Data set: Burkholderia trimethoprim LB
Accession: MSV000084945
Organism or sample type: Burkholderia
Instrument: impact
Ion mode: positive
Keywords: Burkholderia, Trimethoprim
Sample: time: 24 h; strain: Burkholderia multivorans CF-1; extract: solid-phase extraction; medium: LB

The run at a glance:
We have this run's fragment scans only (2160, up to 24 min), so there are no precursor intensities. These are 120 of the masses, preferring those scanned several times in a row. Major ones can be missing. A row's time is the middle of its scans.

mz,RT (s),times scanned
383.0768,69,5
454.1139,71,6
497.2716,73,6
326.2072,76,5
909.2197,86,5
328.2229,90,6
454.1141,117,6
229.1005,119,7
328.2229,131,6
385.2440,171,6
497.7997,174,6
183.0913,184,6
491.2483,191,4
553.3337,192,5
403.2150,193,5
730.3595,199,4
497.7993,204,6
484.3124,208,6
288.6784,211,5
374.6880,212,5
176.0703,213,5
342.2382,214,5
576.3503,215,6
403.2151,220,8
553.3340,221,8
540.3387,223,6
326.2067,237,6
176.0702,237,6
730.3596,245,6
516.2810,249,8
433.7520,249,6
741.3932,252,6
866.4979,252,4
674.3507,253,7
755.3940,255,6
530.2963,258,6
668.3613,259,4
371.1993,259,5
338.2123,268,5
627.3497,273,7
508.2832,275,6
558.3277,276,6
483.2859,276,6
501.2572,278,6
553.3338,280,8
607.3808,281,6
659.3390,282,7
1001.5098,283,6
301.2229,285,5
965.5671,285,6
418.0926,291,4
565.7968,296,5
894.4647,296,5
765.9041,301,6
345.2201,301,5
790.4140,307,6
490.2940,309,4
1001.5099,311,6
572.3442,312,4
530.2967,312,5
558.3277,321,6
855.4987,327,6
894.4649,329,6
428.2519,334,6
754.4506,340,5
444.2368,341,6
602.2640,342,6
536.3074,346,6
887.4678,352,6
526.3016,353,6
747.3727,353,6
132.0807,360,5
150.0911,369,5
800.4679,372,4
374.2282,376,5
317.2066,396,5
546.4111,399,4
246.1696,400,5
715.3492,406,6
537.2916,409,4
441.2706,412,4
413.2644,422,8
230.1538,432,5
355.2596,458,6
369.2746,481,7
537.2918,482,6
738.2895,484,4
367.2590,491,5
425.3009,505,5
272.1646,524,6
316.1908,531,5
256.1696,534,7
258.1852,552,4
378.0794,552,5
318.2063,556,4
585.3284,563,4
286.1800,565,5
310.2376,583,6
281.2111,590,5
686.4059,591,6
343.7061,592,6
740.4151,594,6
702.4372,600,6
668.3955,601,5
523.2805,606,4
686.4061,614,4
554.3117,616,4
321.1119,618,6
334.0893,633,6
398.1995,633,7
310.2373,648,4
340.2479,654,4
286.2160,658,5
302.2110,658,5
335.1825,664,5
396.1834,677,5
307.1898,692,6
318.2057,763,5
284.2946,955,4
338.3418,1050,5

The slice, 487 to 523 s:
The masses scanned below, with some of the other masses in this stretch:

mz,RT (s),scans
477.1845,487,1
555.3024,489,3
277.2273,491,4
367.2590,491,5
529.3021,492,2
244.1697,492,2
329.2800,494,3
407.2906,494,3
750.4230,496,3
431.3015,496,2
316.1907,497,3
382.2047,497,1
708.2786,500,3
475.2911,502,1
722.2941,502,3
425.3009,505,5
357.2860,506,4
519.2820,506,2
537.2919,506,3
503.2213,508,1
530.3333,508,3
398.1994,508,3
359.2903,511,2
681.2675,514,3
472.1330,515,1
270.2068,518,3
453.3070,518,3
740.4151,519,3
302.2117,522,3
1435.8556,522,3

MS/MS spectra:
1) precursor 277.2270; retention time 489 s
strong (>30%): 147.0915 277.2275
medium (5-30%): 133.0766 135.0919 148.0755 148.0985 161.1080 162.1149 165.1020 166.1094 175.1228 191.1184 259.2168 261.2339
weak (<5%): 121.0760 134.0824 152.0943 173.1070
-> Composition C17H29N2O+; not identified further.
Annotated peaks:
- 277.2275 C17H29N2O+ (precursor)
- 259.2168 C17H27N2+ loss of H2O
- 191.1184 C11H15N2O+ loss of C6H14
- 175.1228 C11H15N2+
- 166.1094 C9H14N2O+•
- 165.1020 C9H13N2O+
- 162.1149 C10H14N2+•
- 161.1080 C10H13N2+
- 152.0943 C8H12N2O+•
- 148.0985 C9H12N2+•
- 148.0755 C9H10NO+
- 147.0915 C9H11N2+
- 135.0919 C8H11N2+
- 133.0766 C8H9N2+
- 121.0760 C7H9N2+

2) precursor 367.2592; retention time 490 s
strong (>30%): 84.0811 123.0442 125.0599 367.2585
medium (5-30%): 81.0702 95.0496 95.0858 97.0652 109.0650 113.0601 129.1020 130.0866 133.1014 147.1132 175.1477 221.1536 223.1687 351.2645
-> Ion C20H35N2O4+, likely [M+H]+ of C20H34N2O4; structure open.
Annotated peaks:
- 367.2585 C20H35N2O4+ (precursor)
- 223.1687 C14H23O2+
- 221.1536 C14H21O2+
- 175.1477 C13H19+
- 147.1132 C6H15N2O2+
- 133.1014 C10H13+
- 130.0866 C6H12NO2+
- 129.1020 C6H13N2O+
- 125.0599 C7H9O2+
- 123.0442 C7H7O2+
- 113.0601 C6H9O2+
- 109.0650 C7H9O+
- 97.0652 C6H9O+
- 95.0858 C7H11+
- 95.0496 C6H7O+
- 84.0811 C5H10N+
- 81.0702 C6H9+

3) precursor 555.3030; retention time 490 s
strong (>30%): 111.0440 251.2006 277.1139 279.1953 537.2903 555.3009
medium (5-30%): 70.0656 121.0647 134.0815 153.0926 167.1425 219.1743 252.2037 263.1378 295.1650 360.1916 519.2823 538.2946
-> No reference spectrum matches. Formula candidates: C26H43N4O9+ 0.25. Small ions: 134.0815 C5H12NO3+, 121.0647 C8H9O+, 111.0440 C6H7O2+, 70.0656 C4H8N+.

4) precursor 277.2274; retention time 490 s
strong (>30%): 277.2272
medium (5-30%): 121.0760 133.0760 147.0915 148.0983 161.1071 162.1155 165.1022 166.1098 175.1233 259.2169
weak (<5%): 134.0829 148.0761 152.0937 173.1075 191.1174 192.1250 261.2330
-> Composition C17H29N2O+; not identified further.
Annotated peaks:
- 277.2272 C17H29N2O+ (precursor)
- 259.2169 C17H27N2+ loss of H2O
- 192.1250 C11H16N2O+•
- 191.1174 C11H15N2O+ loss of C6H14
- 175.1233 C11H15N2+
- 166.1098 C9H14N2O+•
- 165.1022 C9H13N2O+
- 162.1155 C10H14N2+•
- 161.1071 C10H13N2+
- 152.0937 C8H12N2O+•
- 148.0761 C9H10NO+
- 147.0915 C9H11N2+
- 134.0829 C8H10N2+•
- 133.0760 C8H9N2+
- 121.0760 C7H9N2+

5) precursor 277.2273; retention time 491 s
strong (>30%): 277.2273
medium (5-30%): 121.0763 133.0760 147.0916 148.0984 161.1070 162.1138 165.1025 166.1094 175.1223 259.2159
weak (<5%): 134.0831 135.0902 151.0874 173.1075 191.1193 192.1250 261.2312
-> Composition C17H29N2O+; not identified further.
Annotated peaks:
- 277.2273 C17H29N2O+ (precursor)
- 259.2159 C17H27N2+ loss of H2O
- 192.1250 C11H16N2O+•
- 175.1223 C11H15N2+
- 166.1094 C9H14N2O+•
- 165.1025 C9H13N2O+
- 161.1070 C10H13N2+
- 151.0874 C8H11N2O+
- 147.0916 C9H11N2+
- 134.0831 C8H10N2+•
- 133.0760 C8H9N2+
- 121.0763 C7H9N2+

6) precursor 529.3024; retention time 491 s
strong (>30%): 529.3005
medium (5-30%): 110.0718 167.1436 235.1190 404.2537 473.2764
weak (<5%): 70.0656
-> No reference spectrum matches. No confident formula. Small ions: 167.1436 C11H19O+, 70.0656 C4H8N+.

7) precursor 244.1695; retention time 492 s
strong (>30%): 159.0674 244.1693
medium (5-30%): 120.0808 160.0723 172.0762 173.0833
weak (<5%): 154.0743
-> Composition C16H22NO+; not identified further.
Annotated peaks:
- 244.1693 C16H22NO+ (precursor)
- 173.0833 C11H11NO+•
- 172.0762 C11H10NO+ loss of C5H12
- 159.0674 C10H9NO+•
- 120.0808 C8H10N+

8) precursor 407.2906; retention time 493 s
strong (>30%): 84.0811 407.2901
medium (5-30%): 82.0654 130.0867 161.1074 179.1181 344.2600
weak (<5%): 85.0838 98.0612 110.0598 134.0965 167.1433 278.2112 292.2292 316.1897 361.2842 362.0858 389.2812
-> Ion C23H39N2O4+, likely [M+H]+ of C23H38N2O4; structure open.
Annotated peaks:
- 407.2901 C23H39N2O4+ (precursor)
- 389.2812 C23H37N2O3+ loss of H2O
- 361.2842 C22H37N2O2+ loss of CH2O2
- 278.2112 C17H28NO2+
- 179.1181 C10H15N2O+
- 167.1433 C11H19O+
- 161.1074 C10H13N2+
- 134.0965 C9H12N+
- 130.0867 C6H12NO2+
- 110.0598 C6H8NO+
- 84.0811 C5H10N+
- 82.0654 C5H8N+

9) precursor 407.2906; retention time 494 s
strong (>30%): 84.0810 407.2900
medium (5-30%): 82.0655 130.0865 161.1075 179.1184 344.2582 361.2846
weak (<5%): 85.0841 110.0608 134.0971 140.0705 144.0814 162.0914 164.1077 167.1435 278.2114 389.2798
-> Ion C23H39N2O4+, likely [M+H]+ of C23H38N2O4; structure open.
Annotated peaks:
- 407.2900 C23H39N2O4+ (precursor)
- 389.2798 C23H37N2O3+ loss of H2O
- 361.2846 C22H37N2O2+ loss of CH2O2
- 344.2582 C22H34NO2+ loss of CH5NO2
- 278.2114 C17H28NO2+
- 179.1184 C10H15N2O+
- 167.1435 C11H19O+
- 164.1077 C10H14NO+
- 162.0914 C10H12NO+
- 161.1075 C10H13N2+
- 144.0814 C10H10N+
- 140.0705 C7H10NO2+
- 134.0971 C9H12N+
- 130.0865 C6H12NO2+
- 110.0608 C6H8NO+
- 84.0810 C5H10N+
- 82.0655 C5H8N+

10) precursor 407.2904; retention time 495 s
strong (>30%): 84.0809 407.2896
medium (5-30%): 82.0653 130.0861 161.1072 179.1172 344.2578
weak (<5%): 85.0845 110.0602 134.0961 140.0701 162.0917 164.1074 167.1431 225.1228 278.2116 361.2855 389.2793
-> Ion C23H39N2O4+, likely [M+H]+ of C23H38N2O4; structure open.
Annotated peaks:
- 407.2896 C23H39N2O4+ (precursor)
- 389.2793 C23H37N2O3+ loss of H2O
- 361.2855 C22H37N2O2+ loss of CH2O2
- 344.2578 C22H34NO2+ loss of CH5NO2
- 278.2116 C17H28NO2+
- 179.1172 C10H15N2O+
- 167.1431 C11H19O+
- 164.1074 C10H14NO+
- 162.0917 C10H12NO+
- 161.1072 C10H13N2+
- 140.0701 C7H10NO2+
- 134.0961 C9H12N+
- 130.0861 C6H12NO2+
- 110.0602 C6H8NO+
- 84.0809 C5H10N+
- 82.0653 C5H8N+

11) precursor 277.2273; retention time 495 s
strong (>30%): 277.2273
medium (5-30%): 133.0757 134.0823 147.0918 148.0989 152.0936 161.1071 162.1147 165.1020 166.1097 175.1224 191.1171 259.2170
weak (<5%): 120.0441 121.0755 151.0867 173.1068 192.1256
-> Composition C17H29N2O+; not identified further.
Annotated peaks:
- 277.2273 C17H29N2O+ (precursor)
- 259.2170 C17H27N2+ loss of H2O
- 192.1256 C11H16N2O+•
- 191.1171 C11H15N2O+ loss of C6H14
- 175.1224 C11H15N2+
- 166.1097 C9H14N2O+•
- 165.1020 C9H13N2O+
- 162.1147 C10H14N2+•
- 161.1071 C10H13N2+
- 152.0936 C8H12N2O+•
- 151.0867 C8H11N2O+
- 148.0989 C9H12N2+•
- 147.0918 C9H11N2+
- 133.0757 C8H9N2+
- 121.0755 C7H9N2+
- 120.0441 C7H6NO+

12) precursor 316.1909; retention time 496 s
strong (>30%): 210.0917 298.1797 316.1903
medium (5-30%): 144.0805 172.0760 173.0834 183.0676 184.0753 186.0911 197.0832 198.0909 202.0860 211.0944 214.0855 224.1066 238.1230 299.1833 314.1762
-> Ion C19H26NO3+, likely [M+H]+ of C19H25NO3; structure open.
Annotated peaks:
- 316.1903 C19H26NO3+ (precursor)
- 298.1797 C19H24NO2+ loss of H2O
- 238.1230 C16H16NO+
- 214.0855 C13H12NO2+
- 202.0860 C12H12NO2+
- 198.0909 C13H12NO+
- 186.0911 C12H12NO+
- 184.0753 C12H10NO+
- 173.0834 C11H11NO+•
- 172.0760 C11H10NO+
- 144.0805 C10H10N+

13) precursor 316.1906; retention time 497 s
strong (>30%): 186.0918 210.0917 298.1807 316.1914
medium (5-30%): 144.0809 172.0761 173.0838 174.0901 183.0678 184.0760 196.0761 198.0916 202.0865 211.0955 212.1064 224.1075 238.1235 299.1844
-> Ion C19H26NO3+, likely [M+H]+ of C19H25NO3; structure open.
Annotated peaks:
- 316.1914 C19H26NO3+ (precursor)
- 298.1807 C19H24NO2+ loss of H2O
- 238.1235 C16H16NO+
- 212.1064 C14H14NO+
- 202.0865 C12H12NO2+
- 198.0916 C13H12NO+
- 186.0918 C12H12NO+
- 184.0760 C12H10NO+
- 173.0838 C11H11NO+•
- 172.0761 C11H10NO+
- 144.0809 C10H10N+

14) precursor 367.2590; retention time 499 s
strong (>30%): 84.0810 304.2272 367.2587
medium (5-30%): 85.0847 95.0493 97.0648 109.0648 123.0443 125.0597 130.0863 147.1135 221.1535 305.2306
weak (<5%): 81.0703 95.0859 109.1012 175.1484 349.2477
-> Ion C20H35N2O4+, likely [M+H]+ of C20H34N2O4; structure open.
Annotated peaks:
- 367.2587 C20H35N2O4+ (precursor)
- 349.2477 C20H33N2O3+ loss of H2O
- 304.2272 C19H30NO2+ loss of CH5NO2
- 221.1535 C14H21O2+
- 175.1484 C13H19+
- 147.1135 C6H15N2O2+
- 130.0863 C6H12NO2+
- 125.0597 C7H9O2+
- 123.0443 C7H7O2+
- 109.0648 C7H9O+
- 97.0648 C6H9O+
- 95.0859 C7H11+
- 95.0493 C6H7O+
- 84.0810 C5H10N+

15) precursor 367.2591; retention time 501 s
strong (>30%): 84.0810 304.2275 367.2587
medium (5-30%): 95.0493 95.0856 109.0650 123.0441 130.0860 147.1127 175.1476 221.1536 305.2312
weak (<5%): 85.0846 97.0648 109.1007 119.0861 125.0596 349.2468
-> Ion C20H35N2O4+, likely [M+H]+ of C20H34N2O4; structure open.
Annotated peaks:
- 367.2587 C20H35N2O4+ (precursor)
- 349.2468 C20H33N2O3+ loss of H2O
- 304.2275 C19H30NO2+ loss of CH5NO2
- 221.1536 C14H21O2+
- 175.1476 C13H19+
- 147.1127 C6H15N2O2+
- 130.0860 C6H12NO2+
- 125.0596 C7H9O2+
- 123.0441 C7H7O2+
- 109.0650 C7H9O+
- 97.0648 C6H9O+
- 95.0856 C7H11+
- 95.0493 C6H7O+
- 84.0810 C5H10N+

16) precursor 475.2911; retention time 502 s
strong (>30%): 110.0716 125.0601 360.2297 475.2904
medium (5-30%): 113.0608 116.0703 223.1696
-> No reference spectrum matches. Formula candidates: C25H39N4O5+ 0.18. Small ions: 125.0601 C7H9O2+, 116.0703 C5H10NO2+.

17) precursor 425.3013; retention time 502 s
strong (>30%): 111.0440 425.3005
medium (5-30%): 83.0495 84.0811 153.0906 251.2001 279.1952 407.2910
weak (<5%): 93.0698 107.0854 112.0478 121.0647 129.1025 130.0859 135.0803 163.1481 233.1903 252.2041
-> Ion formula probably C23H41N2O5+.
Annotated peaks:
- 425.3005 C23H41N2O5+ (precursor)
- 407.2910 C23H39N2O4+ loss of H2O
- 279.1952 C17H27O3+
- 251.2001 C16H27O2+
- 233.1903 C16H25O+
- 163.1481 C12H19+
- 153.0906 C9H13O2+
- 130.0859 C6H12NO2+
- 129.1025 C6H13N2O+
- 111.0440 C6H7O2+
- 107.0854 C8H11+
- 93.0698 C7H9+
- 84.0811 C5H10N+
- 83.0495 C5H7O+

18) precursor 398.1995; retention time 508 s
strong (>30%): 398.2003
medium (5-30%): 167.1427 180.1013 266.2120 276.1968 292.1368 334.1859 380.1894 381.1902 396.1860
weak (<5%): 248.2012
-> Ion C20H32NO5S+, likely [M+H]+ of C20H31NO5S; structure open.
Annotated peaks:
- 398.2003 C20H32NO5S+ (precursor)
- 380.1894 C20H30NO4S+ loss of H2O
- 292.1368 C16H22NO2S+
- 276.1968 C17H26NO2+
- 266.2120 C16H28NO2+
- 248.2012 C16H26NO+
- 180.1013 C10H14NO2+
- 167.1427 C11H19O+

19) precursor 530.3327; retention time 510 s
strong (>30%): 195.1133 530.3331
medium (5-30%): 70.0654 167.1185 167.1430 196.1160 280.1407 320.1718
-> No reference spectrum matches. Formula candidates: C28H44N5O5+ 0.15. Small ions: 167.1430 C11H19O+, 167.1185 C9H15N2O+, 70.0654 C4H8N+.

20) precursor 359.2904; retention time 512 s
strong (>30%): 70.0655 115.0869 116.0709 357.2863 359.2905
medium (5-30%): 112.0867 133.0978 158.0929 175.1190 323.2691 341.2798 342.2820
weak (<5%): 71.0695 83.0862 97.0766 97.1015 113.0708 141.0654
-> Likely 3-hydroxytetradecanoyl ornithine, CCCCCCCCCCCC(O)CC(=O)NC(CCCN)C(=O)O or a close isomer (C19H38N2O4, [M+H]+).
Annotated peaks:
- 341.2798 C19H37N2O3+ loss of H2O
- 323.2691 C19H35N2O2+ loss of 2 H2O
- 141.0654 C6H9N2O2+
- 133.0978 C5H13N2O2+
- 116.0709 C5H10NO2+
- 115.0869 C5H11N2O+
- 113.0708 C5H9N2O+
- 97.0766 C5H9N2+
- 70.0655 C4H8N+

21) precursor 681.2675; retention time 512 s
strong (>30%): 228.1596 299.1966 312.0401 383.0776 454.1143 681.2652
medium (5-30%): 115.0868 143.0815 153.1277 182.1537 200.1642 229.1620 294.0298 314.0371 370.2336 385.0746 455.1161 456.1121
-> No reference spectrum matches. No confident formula. Small ions: 153.1277 C10H17O+, 143.0815 C6H11N2O2+, 115.0868 C5H11N2O+.

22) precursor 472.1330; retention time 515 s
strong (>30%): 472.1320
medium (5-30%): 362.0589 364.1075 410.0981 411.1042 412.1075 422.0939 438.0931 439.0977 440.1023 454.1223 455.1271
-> Level 4: C21H17F3N7O3+.
Annotated peaks:
- 472.1320 C21H17F3N7O3+ (precursor)
- 454.1223 C21H15F3N7O2+ loss of H2O
- 439.0977 C20H12F3N7O2+•
- 438.0931 C20H11F3N7O2+
- 422.0939 C20H12F2N6O3+•
- 412.1075 C19H14F2N6O3+•
- 362.0589 C14H7F3N7O2+

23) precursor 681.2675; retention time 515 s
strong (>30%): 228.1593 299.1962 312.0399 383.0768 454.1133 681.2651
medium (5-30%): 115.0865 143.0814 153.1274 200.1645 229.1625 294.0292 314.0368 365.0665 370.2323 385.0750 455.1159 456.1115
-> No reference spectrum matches. No confident formula. Small ions: 153.1274 C10H17O+, 143.0814 C6H11N2O2+, 115.0865 C5H11N2O+.

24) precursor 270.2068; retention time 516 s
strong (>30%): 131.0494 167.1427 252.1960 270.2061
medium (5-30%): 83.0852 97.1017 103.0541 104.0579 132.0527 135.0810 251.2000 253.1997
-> Ion C15H28NO3+, likely [M+H]+ of C15H27NO3; structure open.
Annotated peaks:
- 270.2061 C15H28NO3+ (precursor)
- 252.1960 C15H26NO2+ loss of H2O
- 167.1427 C11H19O+
- 135.0810 C9H11O+
- 131.0494 C9H7O+
- 103.0541 C8H7+
- 97.1017 C7H13+
- 83.0852 C6H11+

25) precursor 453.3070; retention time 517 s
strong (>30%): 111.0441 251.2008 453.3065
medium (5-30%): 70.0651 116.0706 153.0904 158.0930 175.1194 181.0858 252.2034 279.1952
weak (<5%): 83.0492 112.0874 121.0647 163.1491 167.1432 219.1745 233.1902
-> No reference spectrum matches. Formula candidates: C23H41N4O5+ 0.56. If right, neutral C23H40N4O5, [M+H]+. If C23H41N4O5+: fragments: 279.1952 C17H27O3+, 251.2008 C16H27O2+, 233.1902 C16H25O+, 219.1745 C15H23O+, 181.0858 C10H13O3+, 175.1194 C6H15N4O2+, 167.1432 C11H19O+, 158.0930 C6H12N3O2+, 153.0904 C9H13O2+, 121.0647 C8H9O+, 116.0706 C5H10NO2+, 112.0874 C5H10N3+, 111.0441 C6H7O2+, 83.0492 C5H7O+, 70.0651 C4H8N+.

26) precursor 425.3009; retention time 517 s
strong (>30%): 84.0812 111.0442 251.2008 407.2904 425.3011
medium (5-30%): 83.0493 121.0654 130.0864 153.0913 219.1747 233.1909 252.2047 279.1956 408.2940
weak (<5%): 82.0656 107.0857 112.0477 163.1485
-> Ion formula probably C23H41N2O5+.
Annotated peaks:
- 425.3011 C23H41N2O5+ (precursor)
- 407.2904 C23H39N2O4+ loss of H2O
- 279.1956 C17H27O3+
- 251.2008 C16H27O2+
- 233.1909 C16H25O+
- 219.1747 C15H23O+
- 163.1485 C12H19+
- 153.0913 C9H13O2+
- 130.0864 C6H12NO2+
- 121.0654 C8H9O+
- 111.0442 C6H7O2+
- 107.0857 C8H11+
- 84.0812 C5H10N+
- 83.0493 C5H7O+
- 82.0656 C5H8N+

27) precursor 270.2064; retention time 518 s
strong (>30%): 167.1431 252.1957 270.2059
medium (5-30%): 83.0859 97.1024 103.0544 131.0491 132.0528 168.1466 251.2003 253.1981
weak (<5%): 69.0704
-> Ion C15H28NO3+, likely [M+H]+ of C15H27NO3; structure open.
Annotated peaks:
- 270.2059 C15H28NO3+ (precursor)
- 252.1957 C15H26NO2+ loss of H2O
- 167.1431 C11H19O+
- 131.0491 C9H7O+
- 103.0544 C8H7+
- 83.0859 C6H11+
- 69.0704 C5H9+

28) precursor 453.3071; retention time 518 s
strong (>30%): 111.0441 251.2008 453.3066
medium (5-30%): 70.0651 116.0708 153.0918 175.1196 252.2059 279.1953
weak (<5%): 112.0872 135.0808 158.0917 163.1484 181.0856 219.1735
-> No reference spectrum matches. Formula candidates: C23H41N4O5+ 0.58. If right, neutral C23H40N4O5, [M+H]+. If C23H41N4O5+: fragment formulas: 279.1953 C17H27O3+, 251.2008 C16H27O2+, 219.1735 C15H23O+, 181.0856 C10H13O3+, 175.1196 C6H15N4O2+, 163.1484 C12H19+, 158.0917 C6H12N3O2+, 153.0918 C9H13O2+, 135.0808 C9H11O+, 116.0708 C5H10NO2+, 112.0872 C5H10N3+, 111.0441 C6H7O2+, 70.0651 C4H8N+.

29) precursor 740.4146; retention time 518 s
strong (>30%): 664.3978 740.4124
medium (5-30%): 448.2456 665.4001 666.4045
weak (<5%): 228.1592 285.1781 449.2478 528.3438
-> Ion formula probably C37H55N8O8+. What was isolated is the M+1 isotope of that ion.

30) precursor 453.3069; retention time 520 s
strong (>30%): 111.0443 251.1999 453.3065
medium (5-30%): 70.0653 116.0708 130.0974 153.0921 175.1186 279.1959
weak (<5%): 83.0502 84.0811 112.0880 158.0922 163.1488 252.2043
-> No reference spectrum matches. Formula candidates: C23H41N4O5+ 0.54. If right, neutral C23H40N4O5, [M+H]+. If C23H41N4O5+: fragments: 279.1959 C17H27O3+, 251.1999 C16H27O2+, 175.1186 C6H15N4O2+, 163.1488 C12H19+, 158.0922 C6H12N3O2+, 130.0974 C5H12N3O+, 116.0708 C5H10NO2+, 111.0443 C6H7O2+, 84.0811 C5H10N+, 70.0653 C4H8N+.

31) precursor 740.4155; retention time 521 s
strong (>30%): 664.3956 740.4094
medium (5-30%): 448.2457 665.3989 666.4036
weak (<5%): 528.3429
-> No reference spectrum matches. Formula candidates: C46H62NO3S2+ 0.38.

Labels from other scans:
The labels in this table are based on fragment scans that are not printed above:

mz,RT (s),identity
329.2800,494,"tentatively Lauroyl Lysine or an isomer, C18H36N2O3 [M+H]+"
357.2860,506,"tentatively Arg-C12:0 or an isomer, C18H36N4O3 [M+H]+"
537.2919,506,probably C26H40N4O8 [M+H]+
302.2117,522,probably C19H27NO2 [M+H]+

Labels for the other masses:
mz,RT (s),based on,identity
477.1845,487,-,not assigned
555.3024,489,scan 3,not assigned
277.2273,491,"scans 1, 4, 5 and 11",C17H29N2O+
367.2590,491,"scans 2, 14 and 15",probably C20H34N2O4 [M+H]+
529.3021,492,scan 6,not assigned
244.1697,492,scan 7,C16H22NO+
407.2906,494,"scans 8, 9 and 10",probably C23H38N2O4 [M+H]+
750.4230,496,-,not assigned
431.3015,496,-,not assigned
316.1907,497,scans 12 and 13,probably C19H25NO3 [M+H]+
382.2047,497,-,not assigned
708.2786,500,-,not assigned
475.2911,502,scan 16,not assigned
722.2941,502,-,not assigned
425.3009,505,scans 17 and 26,tentatively C23H41N2O5+
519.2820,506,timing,probably [M+H-H2O]+ of the molecule that gives 537.2919 (C26H40N4O8)
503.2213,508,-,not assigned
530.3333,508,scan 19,not assigned
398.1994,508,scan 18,probably C20H31NO5S [M+H]+
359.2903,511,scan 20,"likely 3-hydroxytetradecanoyl ornithine or an isomer, C19H38N2O4 [M+H]+"
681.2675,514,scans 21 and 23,not assigned
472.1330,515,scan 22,C21H17F3N7O3+
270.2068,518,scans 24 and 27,probably C15H27NO3 [M+H]+
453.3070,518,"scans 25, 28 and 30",not assigned
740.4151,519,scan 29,perhaps an isotope peak of C37H55N8O8+
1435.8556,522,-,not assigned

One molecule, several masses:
- At 506 s, 2 masses probably come from one molecule, C26H40N4O8: 537.2919 [M+H]+ and 519.2820 [M+H-H2O]+.